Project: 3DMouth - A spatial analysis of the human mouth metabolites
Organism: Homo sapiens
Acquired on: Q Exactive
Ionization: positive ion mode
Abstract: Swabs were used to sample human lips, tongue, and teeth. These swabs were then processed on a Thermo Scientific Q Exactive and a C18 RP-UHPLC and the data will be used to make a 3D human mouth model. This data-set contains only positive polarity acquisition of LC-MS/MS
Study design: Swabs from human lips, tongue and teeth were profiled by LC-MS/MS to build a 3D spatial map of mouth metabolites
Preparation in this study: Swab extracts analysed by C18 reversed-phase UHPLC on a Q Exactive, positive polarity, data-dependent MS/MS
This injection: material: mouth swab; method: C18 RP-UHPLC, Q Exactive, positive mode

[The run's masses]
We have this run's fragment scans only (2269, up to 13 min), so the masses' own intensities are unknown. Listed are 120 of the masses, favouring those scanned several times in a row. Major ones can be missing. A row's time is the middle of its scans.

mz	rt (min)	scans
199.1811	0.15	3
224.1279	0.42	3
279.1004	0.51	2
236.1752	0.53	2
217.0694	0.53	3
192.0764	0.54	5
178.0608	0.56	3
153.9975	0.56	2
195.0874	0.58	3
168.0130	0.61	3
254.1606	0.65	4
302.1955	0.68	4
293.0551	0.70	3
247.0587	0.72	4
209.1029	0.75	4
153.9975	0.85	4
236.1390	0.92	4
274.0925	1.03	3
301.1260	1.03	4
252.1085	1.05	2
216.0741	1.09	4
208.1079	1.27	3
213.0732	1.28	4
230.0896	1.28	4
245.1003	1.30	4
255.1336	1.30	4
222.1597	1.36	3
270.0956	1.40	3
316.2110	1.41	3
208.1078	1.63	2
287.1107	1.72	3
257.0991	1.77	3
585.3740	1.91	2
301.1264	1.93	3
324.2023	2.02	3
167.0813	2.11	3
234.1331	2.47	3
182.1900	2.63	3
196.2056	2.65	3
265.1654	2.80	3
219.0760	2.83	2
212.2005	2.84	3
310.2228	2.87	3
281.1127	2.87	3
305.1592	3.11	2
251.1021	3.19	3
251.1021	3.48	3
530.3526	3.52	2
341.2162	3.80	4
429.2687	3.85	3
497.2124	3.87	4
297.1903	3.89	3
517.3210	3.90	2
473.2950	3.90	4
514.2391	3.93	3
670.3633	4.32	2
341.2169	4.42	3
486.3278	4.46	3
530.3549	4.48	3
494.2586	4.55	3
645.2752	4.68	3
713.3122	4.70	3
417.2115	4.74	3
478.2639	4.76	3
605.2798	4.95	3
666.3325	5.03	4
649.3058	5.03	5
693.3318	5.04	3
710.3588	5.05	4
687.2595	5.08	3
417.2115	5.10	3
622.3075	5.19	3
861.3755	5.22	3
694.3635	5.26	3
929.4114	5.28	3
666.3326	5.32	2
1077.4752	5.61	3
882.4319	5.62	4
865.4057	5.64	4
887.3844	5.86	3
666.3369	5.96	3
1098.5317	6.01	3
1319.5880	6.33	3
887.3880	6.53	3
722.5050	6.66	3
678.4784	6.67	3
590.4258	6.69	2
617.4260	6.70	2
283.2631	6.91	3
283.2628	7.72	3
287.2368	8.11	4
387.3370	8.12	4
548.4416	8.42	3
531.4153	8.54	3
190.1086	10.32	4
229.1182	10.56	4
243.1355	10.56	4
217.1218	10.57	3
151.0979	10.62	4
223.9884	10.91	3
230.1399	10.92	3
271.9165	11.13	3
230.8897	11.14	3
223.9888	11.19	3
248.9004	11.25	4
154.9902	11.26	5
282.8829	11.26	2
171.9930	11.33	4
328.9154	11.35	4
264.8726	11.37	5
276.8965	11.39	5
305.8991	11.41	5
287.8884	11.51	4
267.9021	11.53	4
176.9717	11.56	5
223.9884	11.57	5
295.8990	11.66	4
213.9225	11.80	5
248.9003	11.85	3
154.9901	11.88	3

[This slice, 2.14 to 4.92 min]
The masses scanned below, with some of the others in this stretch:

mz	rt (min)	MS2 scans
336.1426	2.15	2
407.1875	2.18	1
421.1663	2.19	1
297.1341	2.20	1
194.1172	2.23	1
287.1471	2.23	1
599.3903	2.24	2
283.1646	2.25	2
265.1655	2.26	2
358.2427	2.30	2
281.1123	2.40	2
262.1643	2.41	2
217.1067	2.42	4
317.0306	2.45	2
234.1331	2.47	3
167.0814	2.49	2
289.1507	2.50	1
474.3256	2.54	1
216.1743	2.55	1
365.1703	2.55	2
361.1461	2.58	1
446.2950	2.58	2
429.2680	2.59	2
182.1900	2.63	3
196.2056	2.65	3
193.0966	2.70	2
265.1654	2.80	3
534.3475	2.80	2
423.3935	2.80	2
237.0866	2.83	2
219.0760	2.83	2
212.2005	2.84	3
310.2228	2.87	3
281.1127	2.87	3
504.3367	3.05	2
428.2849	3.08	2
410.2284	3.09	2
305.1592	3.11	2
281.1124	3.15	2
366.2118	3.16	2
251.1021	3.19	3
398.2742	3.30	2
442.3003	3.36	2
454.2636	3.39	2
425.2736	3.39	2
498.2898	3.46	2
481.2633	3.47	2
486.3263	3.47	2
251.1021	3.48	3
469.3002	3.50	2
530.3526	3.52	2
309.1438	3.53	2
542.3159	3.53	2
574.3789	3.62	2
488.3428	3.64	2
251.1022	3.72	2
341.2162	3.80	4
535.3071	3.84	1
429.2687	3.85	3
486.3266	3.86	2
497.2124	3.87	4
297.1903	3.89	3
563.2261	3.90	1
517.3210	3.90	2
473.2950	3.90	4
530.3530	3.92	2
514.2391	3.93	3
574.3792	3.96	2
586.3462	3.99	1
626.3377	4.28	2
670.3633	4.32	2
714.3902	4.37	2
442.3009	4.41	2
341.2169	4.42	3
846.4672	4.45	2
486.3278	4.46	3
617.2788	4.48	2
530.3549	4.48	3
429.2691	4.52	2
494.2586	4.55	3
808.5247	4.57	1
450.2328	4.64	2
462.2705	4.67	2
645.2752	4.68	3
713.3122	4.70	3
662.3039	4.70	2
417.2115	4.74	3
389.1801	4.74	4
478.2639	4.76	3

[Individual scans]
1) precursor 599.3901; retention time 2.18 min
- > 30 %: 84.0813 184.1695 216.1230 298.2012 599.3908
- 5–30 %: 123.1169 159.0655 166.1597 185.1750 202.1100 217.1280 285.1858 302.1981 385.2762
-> Tentative composition C31H55N2O9+.
Peak assignments:
- 84.0813 C5H10N+
- 123.1169 C9H15+
- 159.0655 C7H11O4+
- 166.1597 C11H20N+
- 184.1695 C11H22NO+
- 216.1230 C10H18NO4+
- 285.1858 C19H25O2+
- 298.2012 C16H28NO4+
- 302.1981 C15H28NO5+
- 599.3908 C31H55N2O9+ (precursor)

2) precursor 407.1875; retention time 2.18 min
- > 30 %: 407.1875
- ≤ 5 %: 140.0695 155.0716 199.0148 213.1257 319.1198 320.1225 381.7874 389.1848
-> Ion C18H31O10+, likely [M+H]+ of C18H30O10; structure open. This scan alone may not settle the call.
Peak assignments:
- 213.1257 C15H17O+
- 319.1198 C17H19O6+
- 389.1848 C18H29O9+
- 407.1875 C18H31O10+ (precursor)

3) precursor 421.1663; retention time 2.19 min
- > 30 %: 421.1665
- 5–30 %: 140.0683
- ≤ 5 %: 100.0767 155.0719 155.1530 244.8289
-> Small ions: 155.1530 C9H19N2+. Candidate ion formulas, none certain: C26H21N4O2+, score 0.08.

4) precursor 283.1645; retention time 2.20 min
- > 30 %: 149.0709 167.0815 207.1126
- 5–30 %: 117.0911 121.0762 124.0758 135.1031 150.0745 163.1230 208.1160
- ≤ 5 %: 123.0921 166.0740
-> Ion C14H23N2O4+, likely [M+H]+ of C14H22N2O4; structure open.
Peak assignments:
- 117.0911 C6H13O2+
- 121.0762 C7H9N2+
- 123.0921 C7H11N2+
- 124.0758 C7H10NO+
- 135.1031 C6H15O3+
- 149.0709 C8H9N2O+
- 163.1230 C10H15N2+
- 167.0815 C8H11N2O2+
- 207.1126 C11H15N2O2+

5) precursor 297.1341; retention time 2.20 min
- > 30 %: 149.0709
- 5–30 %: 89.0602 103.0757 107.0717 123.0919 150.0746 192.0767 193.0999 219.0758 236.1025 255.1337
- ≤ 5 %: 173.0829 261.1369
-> Tentative composition C16H17N4O2+. This ion alone may not settle the call.
Peak assignments:
- 103.0757 C5H11O2+
- 123.0919 C7H11N2+
- 149.0709 C8H9N2O+
- 173.0829 C9H9N4+
- 192.0767 C9H10N3O2+

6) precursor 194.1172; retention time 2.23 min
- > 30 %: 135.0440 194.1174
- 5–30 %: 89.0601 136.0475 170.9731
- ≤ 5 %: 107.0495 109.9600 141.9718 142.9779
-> The ion is C11H16NO2+.
Peak assignments:
- 107.0495 C7H7O+
- 135.0440 C8H7O2+
- 194.1174 C11H16NO2+ (precursor)

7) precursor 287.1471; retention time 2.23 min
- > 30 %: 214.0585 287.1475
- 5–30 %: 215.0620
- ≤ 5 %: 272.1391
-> Tentative composition C13H20N4NaO2+. This ion alone may not settle the call.
Peak assignments:
- 214.0585 C9H9N3NaO2+
- 287.1475 C13H20N4NaO2+ (precursor)

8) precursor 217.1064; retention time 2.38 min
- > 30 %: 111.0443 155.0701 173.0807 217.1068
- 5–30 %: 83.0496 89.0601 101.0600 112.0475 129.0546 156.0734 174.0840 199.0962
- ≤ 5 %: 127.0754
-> The ion is C10H17O5+.
Peak assignments:
- 83.0496 C5H7O+
- 89.0601 C4H9O2+
- 101.0600 C5H9O2+
- 111.0443 C6H7O2+
- 127.0754 C7H11O2+
- 129.0546 C6H9O3+
- 173.0807 C8H13O4+
- 199.0962 C10H15O4+
- 217.1068 C10H17O5+ (precursor)

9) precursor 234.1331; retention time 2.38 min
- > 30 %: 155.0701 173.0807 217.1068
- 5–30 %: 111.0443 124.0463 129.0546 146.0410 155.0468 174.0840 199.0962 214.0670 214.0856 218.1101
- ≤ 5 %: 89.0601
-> The ion is C10H20NO5+.
Peak assignments:
- 89.0601 C4H9O2+
- 111.0443 C6H7O2+
- 129.0546 C6H9O3+
- 173.0807 C8H13O4+
- 199.0962 C10H15O4+
- 217.1068 C10H17O5+

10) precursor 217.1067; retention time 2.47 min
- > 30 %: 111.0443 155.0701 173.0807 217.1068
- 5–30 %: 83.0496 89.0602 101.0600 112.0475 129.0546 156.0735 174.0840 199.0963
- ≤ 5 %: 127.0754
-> The ion is C10H17O5+.
Peak assignments:
- 83.0496 C5H7O+
- 89.0602 C4H9O2+
- 101.0600 C5H9O2+
- 111.0443 C6H7O2+
- 127.0754 C7H11O2+
- 129.0546 C6H9O3+
- 173.0807 C8H13O4+
- 199.0963 C10H15O4+
- 217.1068 C10H17O5+ (precursor)

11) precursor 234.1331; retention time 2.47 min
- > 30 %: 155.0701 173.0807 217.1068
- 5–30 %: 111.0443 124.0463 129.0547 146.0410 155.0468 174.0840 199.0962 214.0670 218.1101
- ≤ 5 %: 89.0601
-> The ion is C10H20NO5+.
Peak assignments:
- 89.0601 C4H9O2+
- 111.0443 C6H7O2+
- 129.0547 C6H9O3+
- 173.0807 C8H13O4+
- 199.0962 C10H15O4+
- 217.1068 C10H17O5+

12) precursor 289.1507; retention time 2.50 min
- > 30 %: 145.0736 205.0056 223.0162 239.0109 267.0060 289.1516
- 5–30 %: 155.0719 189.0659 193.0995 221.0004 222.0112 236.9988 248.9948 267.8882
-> Tentative composition C14H22N2NaO3+. This ion alone may not settle the call. Much of the strong signal is not assigned to this ion.

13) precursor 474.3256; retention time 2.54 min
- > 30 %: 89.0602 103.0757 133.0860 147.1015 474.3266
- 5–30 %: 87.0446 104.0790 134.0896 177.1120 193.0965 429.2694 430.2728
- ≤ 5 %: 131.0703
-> Ion C21H48NO10+, likely [M+NH4]+ of C21H44O10; structure open. This scan alone may not settle the call.
Peak assignments:
- 87.0446 C4H7O2+
- 89.0602 C4H9O2+
- 103.0757 C5H11O2+
- 131.0703 C6H11O3+
- 147.1015 C7H15O3+
- 177.1120 C8H17O4+
- 429.2694 C19H41O10+
- 474.3266 C21H48NO10+ (precursor)

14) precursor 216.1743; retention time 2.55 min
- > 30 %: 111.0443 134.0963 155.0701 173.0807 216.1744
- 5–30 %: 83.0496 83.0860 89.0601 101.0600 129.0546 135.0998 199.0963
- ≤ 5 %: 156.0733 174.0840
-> Small ions: 83.0860 C6H11+.

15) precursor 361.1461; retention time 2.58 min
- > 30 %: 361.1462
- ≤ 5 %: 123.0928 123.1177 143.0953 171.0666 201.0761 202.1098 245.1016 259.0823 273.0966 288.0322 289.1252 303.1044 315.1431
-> Ion C14H26NaO9+, likely [M+Na]+ of C14H26O9; structure open.
Ranked candidates for C14H26O9 [M+Na]+:
- O=C(O)CCOCCOCCOCCOCCOCCC(=O)O, p=0.46
- COC(=O)COCCOCCOCCOCCOCC(=O)OC, p=0.03
- none of these, p=0.51
Peak assignments:
- 123.1177 C9H15+
- 171.0666 C8H11O4+
- 201.0761 C9H13O5+
- 259.0823 C11H15O7+
- 289.1252 C11H22NaO7+
- 303.1044 C11H20NaO8+
- 315.1431 C13H24NaO7+
- 361.1462 C14H26NaO9+ (precursor)

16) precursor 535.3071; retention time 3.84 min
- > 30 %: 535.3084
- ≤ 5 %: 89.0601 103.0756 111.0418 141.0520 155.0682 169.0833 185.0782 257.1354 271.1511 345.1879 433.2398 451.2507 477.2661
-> Ion C24H48NaO11+, likely [M+Na]+ of C24H48O11; structure open.
Ranked candidates for C24H48O11 [M+Na]+:
- C=CCOCCOCCOCCOCCOCCOCCOCCOCCOCCOCCOC, p=0.18
- none of these, p=0.82
Peak assignments:
- 89.0601 C4H9O2+
- 103.0756 C5H11O2+
- 111.0418 C4H8NaO2+
- 141.0520 C5H10NaO3+
- 169.0833 C7H14NaO3+
- 185.0782 C7H14NaO4+
- 345.1879 C15H30NaO7+
- 535.3084 C24H48NaO11+ (precursor)

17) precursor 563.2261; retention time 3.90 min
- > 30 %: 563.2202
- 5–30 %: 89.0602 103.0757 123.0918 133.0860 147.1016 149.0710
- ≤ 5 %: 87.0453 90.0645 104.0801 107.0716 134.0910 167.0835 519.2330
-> Small ions: 89.0602 C4H9O2+, 87.0453 C4H7O2+.

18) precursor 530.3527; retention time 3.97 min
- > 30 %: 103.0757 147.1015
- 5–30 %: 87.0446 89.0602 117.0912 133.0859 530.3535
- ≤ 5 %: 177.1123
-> Appears at about the same time as scan 16, and together they fit one molecule, C24H48O11, as [M+Na]+ there and [M+NH4]+ here. [M+NH4]+ of C24H48O11; best candidate, uncertain: C=CCOCCOCCOCCOCCOCCOCCOCCOCCOCCOCCOC.
Ranked candidates for C24H48O11 [M+NH4]+:
- C=CCOCCOCCOCCOCCOCCOCCOCCOCCOCCOCCOC, p=0.55
- C=COCCCOCCOCCOCCOCCOCCOCCOCCOCCOCCOC, p=0.03
- none of these, p=0.42
Peak assignments:
- 87.0446 C4H7O2+
- 89.0602 C4H9O2+
- 103.0757 C5H11O2+
- 117.0912 C6H13O2+
- 147.1015 C7H15O3+
- 177.1123 C8H17O4+
- 530.3535 C24H52NO11+ (precursor)

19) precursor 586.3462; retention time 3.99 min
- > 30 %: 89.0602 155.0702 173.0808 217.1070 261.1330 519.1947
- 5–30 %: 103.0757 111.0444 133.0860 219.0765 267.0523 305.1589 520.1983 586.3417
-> Ion C26H52NO13+, likely [M+NH4]+ of C26H48O13; structure open.
Peak assignments:
- 89.0602 C4H9O2+
- 103.0757 C5H11O2+
- 111.0444 C6H7O2+
- 173.0808 C8H13O4+
- 217.1070 C10H17O5+
- 261.1330 C12H21O6+
- 267.0523 C12H11O7+
- 305.1589 C14H25O7+
- 586.3417 C26H52NO13+ (precursor)

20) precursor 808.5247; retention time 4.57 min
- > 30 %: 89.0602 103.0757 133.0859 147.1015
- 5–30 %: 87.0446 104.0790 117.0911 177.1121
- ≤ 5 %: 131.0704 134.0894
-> Small ions: 89.0602 C4H9O2+, 87.0446 C4H7O2+.

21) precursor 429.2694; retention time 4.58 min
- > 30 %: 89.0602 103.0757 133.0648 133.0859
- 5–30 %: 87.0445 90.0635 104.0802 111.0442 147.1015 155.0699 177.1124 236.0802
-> Likely nonaethylene glycol monomethyl ether, COCCOCCOCCOCCOCCOCCOCCOCCOCCO (C19H40O10, [M+H]+). Class: Organooxygen compounds.
Ranked candidates for C19H40O10 [M+H]+:
- nonaethylene glycol monomethyl ether, COCCOCCOCCOCCOCCOCCOCCOCCOCCO, p=0.75
- none of these, p=0.25
Peak assignments:
- 87.0445 C4H7O2+
- 89.0602 C4H9O2+
- 103.0757 C5H11O2+ (*CCOCCOC)
- 111.0442 C6H7O2+
- 133.0648 C9H9O+
- 147.1015 C7H15O3+ (*CCOCCOCCOC)
- 177.1124 C8H17O4+

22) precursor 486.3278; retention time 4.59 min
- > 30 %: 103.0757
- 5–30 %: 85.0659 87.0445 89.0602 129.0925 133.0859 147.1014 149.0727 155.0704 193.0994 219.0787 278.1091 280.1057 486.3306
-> [M+NH4]+ of C22H44O10; best candidate, uncertain: C=CCOCCOCCOCCOCCOCCOCCOCCOCCOCCOC. This scan alone may not settle the call.
Ranked candidates for C22H44O10 [M+NH4]+:
- C=CCOCCOCCOCCOCCOCCOCCOCCOCCOCCOC, p=0.56
- none of these, p=0.44
Peak assignments:
- 85.0659 C5H9O+
- 87.0445 C4H7O2+
- 89.0602 C4H9O2+
- 103.0757 C5H11O2+
- 129.0925 C7H13O2+
- 147.1014 C7H15O3+
- 486.3306 C22H48NO10+ (precursor)

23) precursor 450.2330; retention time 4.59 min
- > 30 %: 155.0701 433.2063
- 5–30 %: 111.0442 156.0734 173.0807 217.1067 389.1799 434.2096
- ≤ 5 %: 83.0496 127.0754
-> Likely 1,4,7,14,17,20-hexaoxacyclohexacosane-8,13,21,26-tetrone, O=C1CCCCC(=O)OCCOCCOC(=O)CCCCC(=O)OCCOCCO1 (C20H32O10, [M+NH4]+). Class: Carboxylic acids and derivatives.
Ranked candidates for C20H32O10 [M+NH4]+:
- 1,4,7,14,17,20-hexaoxacyclohexacosane-8,13,21,26-tetrone, O=C1CCCCC(=O)OCCOCCOC(=O)CCCCC(=O)OCCOCCO1, p=0.74
- none of these, p=0.26
Peak assignments:
- 83.0496 C5H7O+
- 111.0442 C6H7O2+
- 127.0754 C7H11O2+
- 173.0807 C8H13O4+
- 217.1067 C10H17O5+
- 389.1799 C18H29O9+
- 433.2063 C20H33O10+

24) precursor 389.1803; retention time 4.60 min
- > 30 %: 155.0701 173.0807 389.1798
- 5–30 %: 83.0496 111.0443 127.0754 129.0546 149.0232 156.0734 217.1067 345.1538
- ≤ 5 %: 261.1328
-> Tentative composition C18H29O9+. Possibly formed in the source.
Peak assignments:
- 83.0496 C5H7O+
- 111.0443 C6H7O2+
- 127.0754 C7H11O2+
- 129.0546 C6H9O3+
- 149.0232 C8H5O3+
- 173.0807 C8H13O4+
- 217.1067 C10H17O5+
- 261.1328 C12H21O6+
- 345.1538 C16H25O8+
- 389.1798 C18H29O9+ (precursor)

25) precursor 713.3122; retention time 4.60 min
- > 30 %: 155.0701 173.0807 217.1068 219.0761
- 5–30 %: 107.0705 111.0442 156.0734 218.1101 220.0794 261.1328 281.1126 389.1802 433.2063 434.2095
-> Small ions: 107.0705 C4H11O3+.

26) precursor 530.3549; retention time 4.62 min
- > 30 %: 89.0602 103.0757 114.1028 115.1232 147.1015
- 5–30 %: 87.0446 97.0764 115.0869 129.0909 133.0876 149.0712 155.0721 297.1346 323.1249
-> Ion C24H52NO11+, likely [M+NH4]+ of C24H48O11; structure open. This scan alone may not settle the call.
Ranked candidates for C24H48O11 [M+NH4]+:
- C=CCOCCOCCOCCOCCOCCOCCOCCOCCOCCOCCOC, p=0.49
- C=COCCCOCCOCCOCCOCCOCCOCCOCCOCCOCCOC, p=0.03
- none of these, p=0.48
Peak assignments:
- 87.0446 C4H7O2+
- 89.0602 C4H9O2+
- 103.0757 C5H11O2+
- 129.0909 C7H13O2+
- 147.1015 C7H15O3+

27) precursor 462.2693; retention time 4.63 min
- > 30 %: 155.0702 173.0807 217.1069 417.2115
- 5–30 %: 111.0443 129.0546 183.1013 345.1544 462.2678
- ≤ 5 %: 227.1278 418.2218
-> Tentative composition C22H40NO9+. The call may need more than this one scan.
Peak assignments:
- 111.0443 C6H7O2+
- 129.0546 C6H9O3+
- 173.0807 C8H13O4+
- 183.1013 C10H15O3+
- 217.1069 C10H17O5+
- 227.1278 C12H19O4+
- 345.1544 C16H25O8+
- 417.2115 C20H33O9+
- 462.2678 C22H40NO9+ (precursor)

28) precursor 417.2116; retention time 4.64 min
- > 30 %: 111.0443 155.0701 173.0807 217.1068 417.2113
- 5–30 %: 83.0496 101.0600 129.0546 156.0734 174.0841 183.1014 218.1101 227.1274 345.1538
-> Ion C20H33O9+, likely [M+H]+ of C20H32O9; structure open.
Ranked candidates for C20H32O9 [M+H]+:
- O=C1CCCCC(=O)OCCOCCOC(=O)CCCCC(=O)OCCCCO1 (in silico), p=0.12
- CC1CCOC(=O)CCCCC(=O)OCCOCCOC(=O)CCCCC(=O)O1 (in silico), p=0.03
- none of these, p=0.85
Peak assignments:
- 83.0496 C5H7O+
- 101.0600 C5H9O2+
- 111.0443 C6H7O2+
- 129.0546 C6H9O3+
- 173.0807 C8H13O4+
- 183.1014 C10H15O3+
- 217.1068 C10H17O5+
- 227.1274 C12H19O4+
- 345.1538 C16H25O8+
- 417.2113 C20H33O9+ (precursor)

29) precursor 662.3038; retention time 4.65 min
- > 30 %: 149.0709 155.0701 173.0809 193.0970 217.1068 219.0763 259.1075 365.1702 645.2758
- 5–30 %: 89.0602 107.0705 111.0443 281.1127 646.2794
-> Tentative composition C31H44N5O11+.
Peak assignments:
- 89.0602 C4H9O2+
- 107.0705 C4H11O3+
- 111.0443 C6H7O2+
- 149.0709 C8H9N2O+
- 193.0970 C10H13N2O2+
- 219.0763 C11H11N2O3+
- 259.1075 C14H15N2O3+
- 281.1127 C13H17N2O5+
- 645.2758 C31H41N4O11+

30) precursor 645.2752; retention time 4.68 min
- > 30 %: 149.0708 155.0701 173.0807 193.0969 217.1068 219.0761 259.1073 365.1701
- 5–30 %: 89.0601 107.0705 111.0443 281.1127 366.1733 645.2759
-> Small ions: 107.0705 C4H11O3+, 89.0601 C4H9O2+.

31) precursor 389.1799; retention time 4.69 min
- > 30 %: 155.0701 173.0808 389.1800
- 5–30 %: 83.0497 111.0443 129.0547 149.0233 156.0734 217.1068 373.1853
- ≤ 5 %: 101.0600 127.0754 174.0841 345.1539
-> Tentative composition C18H29O9+. Possibly formed in the source.
Peak assignments:
- 83.0497 C5H7O+
- 101.0600 C5H9O2+
- 111.0443 C6H7O2+
- 127.0754 C7H11O2+
- 129.0547 C6H9O3+
- 149.0233 C8H5O3+
- 173.0808 C8H13O4+
- 217.1068 C10H17O5+
- 345.1539 C16H25O8+
- 389.1800 C18H29O9+ (precursor)

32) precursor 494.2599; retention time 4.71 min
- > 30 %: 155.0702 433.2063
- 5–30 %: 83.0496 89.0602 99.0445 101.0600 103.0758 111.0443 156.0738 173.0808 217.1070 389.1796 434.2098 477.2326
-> Ion C22H40NO11+, likely [M+NH4]+ of C22H36O11; structure open.
Ranked candidates for C22H36O11 [M+NH4]+:
- O=C1CCCCC(=O)OCCOCCOC(=O)CCCCC(=O)OCCOCCOCCO1 (in silico), p=0.09
- O=C1CCCCC(=O)OCCOC(=O)CCCCC(=O)OCCOCCOCCOCCO1 (in silico), p=0.03
- none of these, p=0.88
Peak assignments:
- 83.0496 C5H7O+
- 89.0602 C4H9O2+
- 99.0445 C5H7O2+
- 101.0600 C5H9O2+
- 103.0758 C5H11O2+
- 111.0443 C6H7O2+
- 173.0808 C8H13O4+
- 217.1070 C10H17O5+
- 389.1796 C18H29O9+
- 433.2063 C20H33O10+
- 477.2326 C22H37O11+

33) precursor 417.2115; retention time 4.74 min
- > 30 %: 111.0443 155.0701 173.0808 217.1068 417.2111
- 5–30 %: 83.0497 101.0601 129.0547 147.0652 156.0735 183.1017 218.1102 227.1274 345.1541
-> Ion C20H33O9+, likely [M+H]+ of C20H32O9; structure open.
Ranked candidates for C20H32O9 [M+H]+:
- O=C1CCCCC(=O)OCCOCCOC(=O)CCCCC(=O)OCCCCO1 (in silico), p=0.12
- CC1CCOC(=O)CCCCC(=O)OCCOCCOC(=O)CCCCC(=O)O1 (in silico), p=0.03
- none of these, p=0.85
Peak assignments:
- 83.0497 C5H7O+
- 101.0601 C5H9O2+
- 111.0443 C6H7O2+
- 129.0547 C6H9O3+
- 147.0652 C6H11O4+
- 173.0808 C8H13O4+
- 183.1017 C10H15O3+
- 217.1068 C10H17O5+
- 227.1274 C12H19O4+
- 345.1541 C16H25O8+
- 417.2111 C20H33O9+ (precursor)

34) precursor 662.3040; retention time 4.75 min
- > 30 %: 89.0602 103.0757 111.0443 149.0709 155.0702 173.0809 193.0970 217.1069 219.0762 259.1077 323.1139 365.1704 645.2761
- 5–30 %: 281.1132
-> Tentative composition C31H44N5O11+.
Peak assignments:
- 89.0602 C4H9O2+
- 103.0757 C5H11O2+
- 111.0443 C6H7O2+
- 149.0709 C8H9N2O+
- 193.0970 C10H13N2O2+
- 219.0762 C11H11N2O3+
- 259.1077 C14H15N2O3+
- 281.1132 C13H17N2O5+
- 645.2761 C31H41N4O11+

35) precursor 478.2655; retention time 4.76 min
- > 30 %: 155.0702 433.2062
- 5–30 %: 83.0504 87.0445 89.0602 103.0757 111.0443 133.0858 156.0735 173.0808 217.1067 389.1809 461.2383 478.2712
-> Ion C22H40NO10+, likely [M+NH4]+ of C22H36O10; structure open.
Peak assignments:
- 83.0504 C5H7O+
- 87.0445 C4H7O2+
- 89.0602 C4H9O2+
- 103.0757 C5H11O2+
- 111.0443 C6H7O2+
- 173.0808 C8H13O4+
- 217.1067 C10H17O5+
- 389.1809 C18H29O9+
- 433.2062 C20H33O10+
- 461.2383 C22H37O10+
- 478.2712 C22H40NO10+ (precursor)

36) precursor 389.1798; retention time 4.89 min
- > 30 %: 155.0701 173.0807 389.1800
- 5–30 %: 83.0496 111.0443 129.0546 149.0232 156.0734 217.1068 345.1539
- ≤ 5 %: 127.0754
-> [M+H]+ of C18H28O9; best candidate, uncertain: 1,4,7,14,17-pentaoxacyclotricosane-8,13,18,23-tetrone, O=C1CCCCC(=O)OCCOC(=O)CCCCC(=O)OCCOCCO1.
Ranked candidates for C18H28O9 [M+H]+:
- 1,4,7,14,17-pentaoxacyclotricosane-8,13,18,23-tetrone, O=C1CCCCC(=O)OCCOC(=O)CCCCC(=O)OCCOCCO1, p=0.65
- none of these, p=0.35
Peak assignments:
- 83.0496 C5H7O+
- 111.0443 C6H7O2+
- 127.0754 C7H11O2+
- 129.0546 C6H9O3+
- 149.0232 C8H5O3+
- 173.0807 C8H13O4+
- 217.1068 C10H17O5+
- 345.1539 C16H25O8+
- 389.1800 C18H29O9+ (precursor)

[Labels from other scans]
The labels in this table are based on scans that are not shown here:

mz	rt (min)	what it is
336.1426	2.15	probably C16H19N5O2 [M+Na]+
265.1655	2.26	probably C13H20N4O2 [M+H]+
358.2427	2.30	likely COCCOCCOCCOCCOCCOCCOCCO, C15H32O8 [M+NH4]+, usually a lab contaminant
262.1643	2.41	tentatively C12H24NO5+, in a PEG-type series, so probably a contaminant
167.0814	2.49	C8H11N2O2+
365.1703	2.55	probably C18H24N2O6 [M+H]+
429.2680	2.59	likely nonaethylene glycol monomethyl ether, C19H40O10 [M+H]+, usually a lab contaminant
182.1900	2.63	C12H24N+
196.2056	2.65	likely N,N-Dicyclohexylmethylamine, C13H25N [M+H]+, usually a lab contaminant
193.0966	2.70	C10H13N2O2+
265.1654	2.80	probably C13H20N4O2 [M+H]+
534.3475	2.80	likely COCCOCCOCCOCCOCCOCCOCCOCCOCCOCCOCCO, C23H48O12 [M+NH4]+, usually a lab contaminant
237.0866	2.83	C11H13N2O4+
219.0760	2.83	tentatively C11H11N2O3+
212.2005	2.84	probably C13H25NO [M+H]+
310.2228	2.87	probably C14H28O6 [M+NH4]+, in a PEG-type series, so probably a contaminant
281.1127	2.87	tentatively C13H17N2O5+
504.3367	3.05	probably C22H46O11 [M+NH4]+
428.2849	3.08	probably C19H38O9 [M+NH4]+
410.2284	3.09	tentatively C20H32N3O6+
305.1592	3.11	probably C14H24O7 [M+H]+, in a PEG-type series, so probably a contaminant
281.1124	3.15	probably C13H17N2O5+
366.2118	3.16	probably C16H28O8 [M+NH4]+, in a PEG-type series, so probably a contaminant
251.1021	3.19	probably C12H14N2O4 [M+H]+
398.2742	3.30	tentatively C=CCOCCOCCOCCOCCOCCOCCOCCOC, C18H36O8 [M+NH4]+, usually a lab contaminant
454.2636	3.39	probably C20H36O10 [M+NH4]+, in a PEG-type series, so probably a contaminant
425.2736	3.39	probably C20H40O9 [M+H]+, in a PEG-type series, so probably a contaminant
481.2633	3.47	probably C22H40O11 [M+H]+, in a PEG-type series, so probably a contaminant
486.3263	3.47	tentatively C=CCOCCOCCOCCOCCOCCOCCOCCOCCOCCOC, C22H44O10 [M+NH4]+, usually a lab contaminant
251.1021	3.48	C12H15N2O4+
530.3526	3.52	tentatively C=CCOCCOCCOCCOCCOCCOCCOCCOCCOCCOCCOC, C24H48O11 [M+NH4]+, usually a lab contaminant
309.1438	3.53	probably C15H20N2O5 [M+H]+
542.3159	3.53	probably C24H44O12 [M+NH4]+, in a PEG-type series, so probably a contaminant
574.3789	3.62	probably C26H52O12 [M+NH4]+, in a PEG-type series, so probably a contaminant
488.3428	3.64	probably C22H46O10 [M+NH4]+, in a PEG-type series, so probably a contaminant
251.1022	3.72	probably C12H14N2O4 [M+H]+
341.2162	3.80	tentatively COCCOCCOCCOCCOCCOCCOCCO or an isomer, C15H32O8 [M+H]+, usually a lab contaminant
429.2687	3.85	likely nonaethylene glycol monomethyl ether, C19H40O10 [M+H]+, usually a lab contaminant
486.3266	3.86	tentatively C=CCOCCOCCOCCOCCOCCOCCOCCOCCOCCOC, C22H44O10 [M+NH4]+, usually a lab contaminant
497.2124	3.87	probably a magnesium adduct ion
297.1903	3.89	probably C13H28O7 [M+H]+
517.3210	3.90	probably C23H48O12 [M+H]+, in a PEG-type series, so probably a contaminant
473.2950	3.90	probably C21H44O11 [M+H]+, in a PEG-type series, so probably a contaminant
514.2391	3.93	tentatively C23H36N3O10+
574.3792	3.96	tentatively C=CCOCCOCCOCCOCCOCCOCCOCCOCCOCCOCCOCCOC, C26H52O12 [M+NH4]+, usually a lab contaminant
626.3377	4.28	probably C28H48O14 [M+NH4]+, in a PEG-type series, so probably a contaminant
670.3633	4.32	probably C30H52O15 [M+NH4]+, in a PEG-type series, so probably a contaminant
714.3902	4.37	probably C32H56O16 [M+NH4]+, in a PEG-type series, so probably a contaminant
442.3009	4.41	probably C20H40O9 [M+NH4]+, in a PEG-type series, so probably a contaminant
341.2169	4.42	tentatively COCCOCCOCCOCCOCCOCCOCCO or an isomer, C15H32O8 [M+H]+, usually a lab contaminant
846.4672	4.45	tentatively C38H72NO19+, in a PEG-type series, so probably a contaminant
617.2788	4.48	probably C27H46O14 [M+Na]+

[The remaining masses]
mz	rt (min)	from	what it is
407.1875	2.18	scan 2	probably C18H30O10 [M+H]+
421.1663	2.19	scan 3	unknown
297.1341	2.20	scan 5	tentatively C16H17N4O2+
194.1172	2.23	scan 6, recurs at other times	C11H16NO2+ (perhaps background, or a peak's tail)
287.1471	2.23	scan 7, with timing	probably [M+Na]+ of the molecule that gives 265.1655 (C13H20N4O2)
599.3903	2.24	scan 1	tentatively C31H55N2O9+
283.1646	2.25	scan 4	probably C14H22N2O4 [M+H]+
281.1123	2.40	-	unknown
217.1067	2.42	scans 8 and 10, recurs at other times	C10H17O5+ (perhaps background, or a peak's tail)
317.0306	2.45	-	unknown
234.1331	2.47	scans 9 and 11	C10H20NO5+, in a PEG-type series, so probably a contaminant
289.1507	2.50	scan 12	tentatively C14H22N2NaO3+ (the spectrum may be mixed)
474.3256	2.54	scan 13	probably C21H44O10 [M+NH4]+
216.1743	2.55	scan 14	unknown
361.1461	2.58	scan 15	probably C14H26O9 [M+Na]+
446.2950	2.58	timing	probably [M+NH4]+ of the molecule that gives 429.2680 (likely nonaethylene glycol monomethyl ether), usually a lab contaminant
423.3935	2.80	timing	probably [2M+H]+ of the molecule that gives 212.2005 (C13H25NO)
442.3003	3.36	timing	probably [M+NH4]+ of the molecule that gives 425.2736 (C20H40O9), in a PEG-type series, so probably a contaminant
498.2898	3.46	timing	probably [M+NH4]+ of the molecule that gives 481.2633 (C22H40O11), in a PEG-type series, so probably a contaminant
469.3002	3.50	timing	probably [M+H]+ of the molecule that gives 486.3263 (tentatively C=CCOCCOCCOCCOCCOCCOCCOCCOCCOCCOC), usually a lab contaminant
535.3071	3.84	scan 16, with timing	probably [M+Na]+ of the molecule that gives 530.3530 (tentatively C=CCOCCOCCOCCOCCOCCOCCOCCOCCOCCOCCOC), usually a lab contaminant
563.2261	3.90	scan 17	unknown
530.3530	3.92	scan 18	tentatively C=CCOCCOCCOCCOCCOCCOCCOCCOCCOCCOCCOC, C24H48O11 [M+NH4]+, usually a lab contaminant
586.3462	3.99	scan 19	probably C26H48O13 [M+NH4]+, in a PEG-type series, so probably a contaminant
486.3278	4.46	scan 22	tentatively C=CCOCCOCCOCCOCCOCCOCCOCCOCCOCCOC, C22H44O10 [M+NH4]+, usually a lab contaminant
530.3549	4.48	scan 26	probably C24H48O11 [M+NH4]+, in a PEG-type series, so probably a contaminant
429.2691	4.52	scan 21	likely nonaethylene glycol monomethyl ether, C19H40O10 [M+H]+, usually a lab contaminant
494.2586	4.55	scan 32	probably C22H36O11 [M+NH4]+, in a PEG-type series, so probably a contaminant
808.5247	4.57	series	likely an ethoxylated polymer, in a series 44.026 Da apart in neutral mass
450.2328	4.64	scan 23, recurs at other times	likely 1,4,7,14,17,20-hexaoxacyclohexacosane-8,13,21,26-tetrone, C20H32O10 [M+NH4]+, usually a lab contaminant (perhaps background, or a peak's tail)
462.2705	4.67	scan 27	tentatively C22H40NO9+
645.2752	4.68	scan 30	unknown
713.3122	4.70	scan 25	unknown
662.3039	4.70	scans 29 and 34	tentatively C31H44N5O11+
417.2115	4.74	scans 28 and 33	probably C20H32O9 [M+H]+
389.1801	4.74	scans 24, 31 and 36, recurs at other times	tentatively 1,4,7,14,17-pentaoxacyclotricosane-8,13,18,23-tetrone, C18H28O9 [M+H]+, usually a lab contaminant (perhaps background, or a peak's tail)
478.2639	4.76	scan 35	probably C22H36O10 [M+NH4]+

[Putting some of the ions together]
- At 2.26 min, 2 masses probably come from one molecule, C13H20N4O2: 265.1655 [M+H]+ and 287.1471 [M+Na]+.
- At 2.59 min, 2 masses probably come from one molecule, likely nonaethylene glycol monomethyl ether (C19H40O10), usually a lab contaminant: 429.2680 [M+H]+ and 446.2950 [M+NH4]+.
- At 2.84 min, 2 masses probably come from one molecule, C13H25NO: 212.2005 [M+H]+ and 423.3935 [2M+H]+.
- At 3.39 min, 2 masses probably come from one molecule, C20H40O9, in a PEG-type series, so probably a contaminant: 425.2736 [M+H]+ and 442.3003 [M+NH4]+.
- At 3.47 min, 2 masses probably come from one molecule, C22H40O11, in a PEG-type series, so probably a contaminant: 481.2633 [M+H]+ and 498.2898 [M+NH4]+.
- At 3.47 min, 2 masses probably come from one molecule, tentatively C=CCOCCOCCOCCOCCOCCOCCOCCOCCOCCOC (C22H44O10), usually a lab contaminant: 486.3263 [M+NH4]+ and 469.3002 [M+H]+.
- At 3.92 min, 2 masses probably come from one molecule, tentatively C=CCOCCOCCOCCOCCOCCOCCOCCOCCOCCOCCOC (C24H48O11), usually a lab contaminant: 530.3530 [M+NH4]+ and 535.3071 [M+Na]+.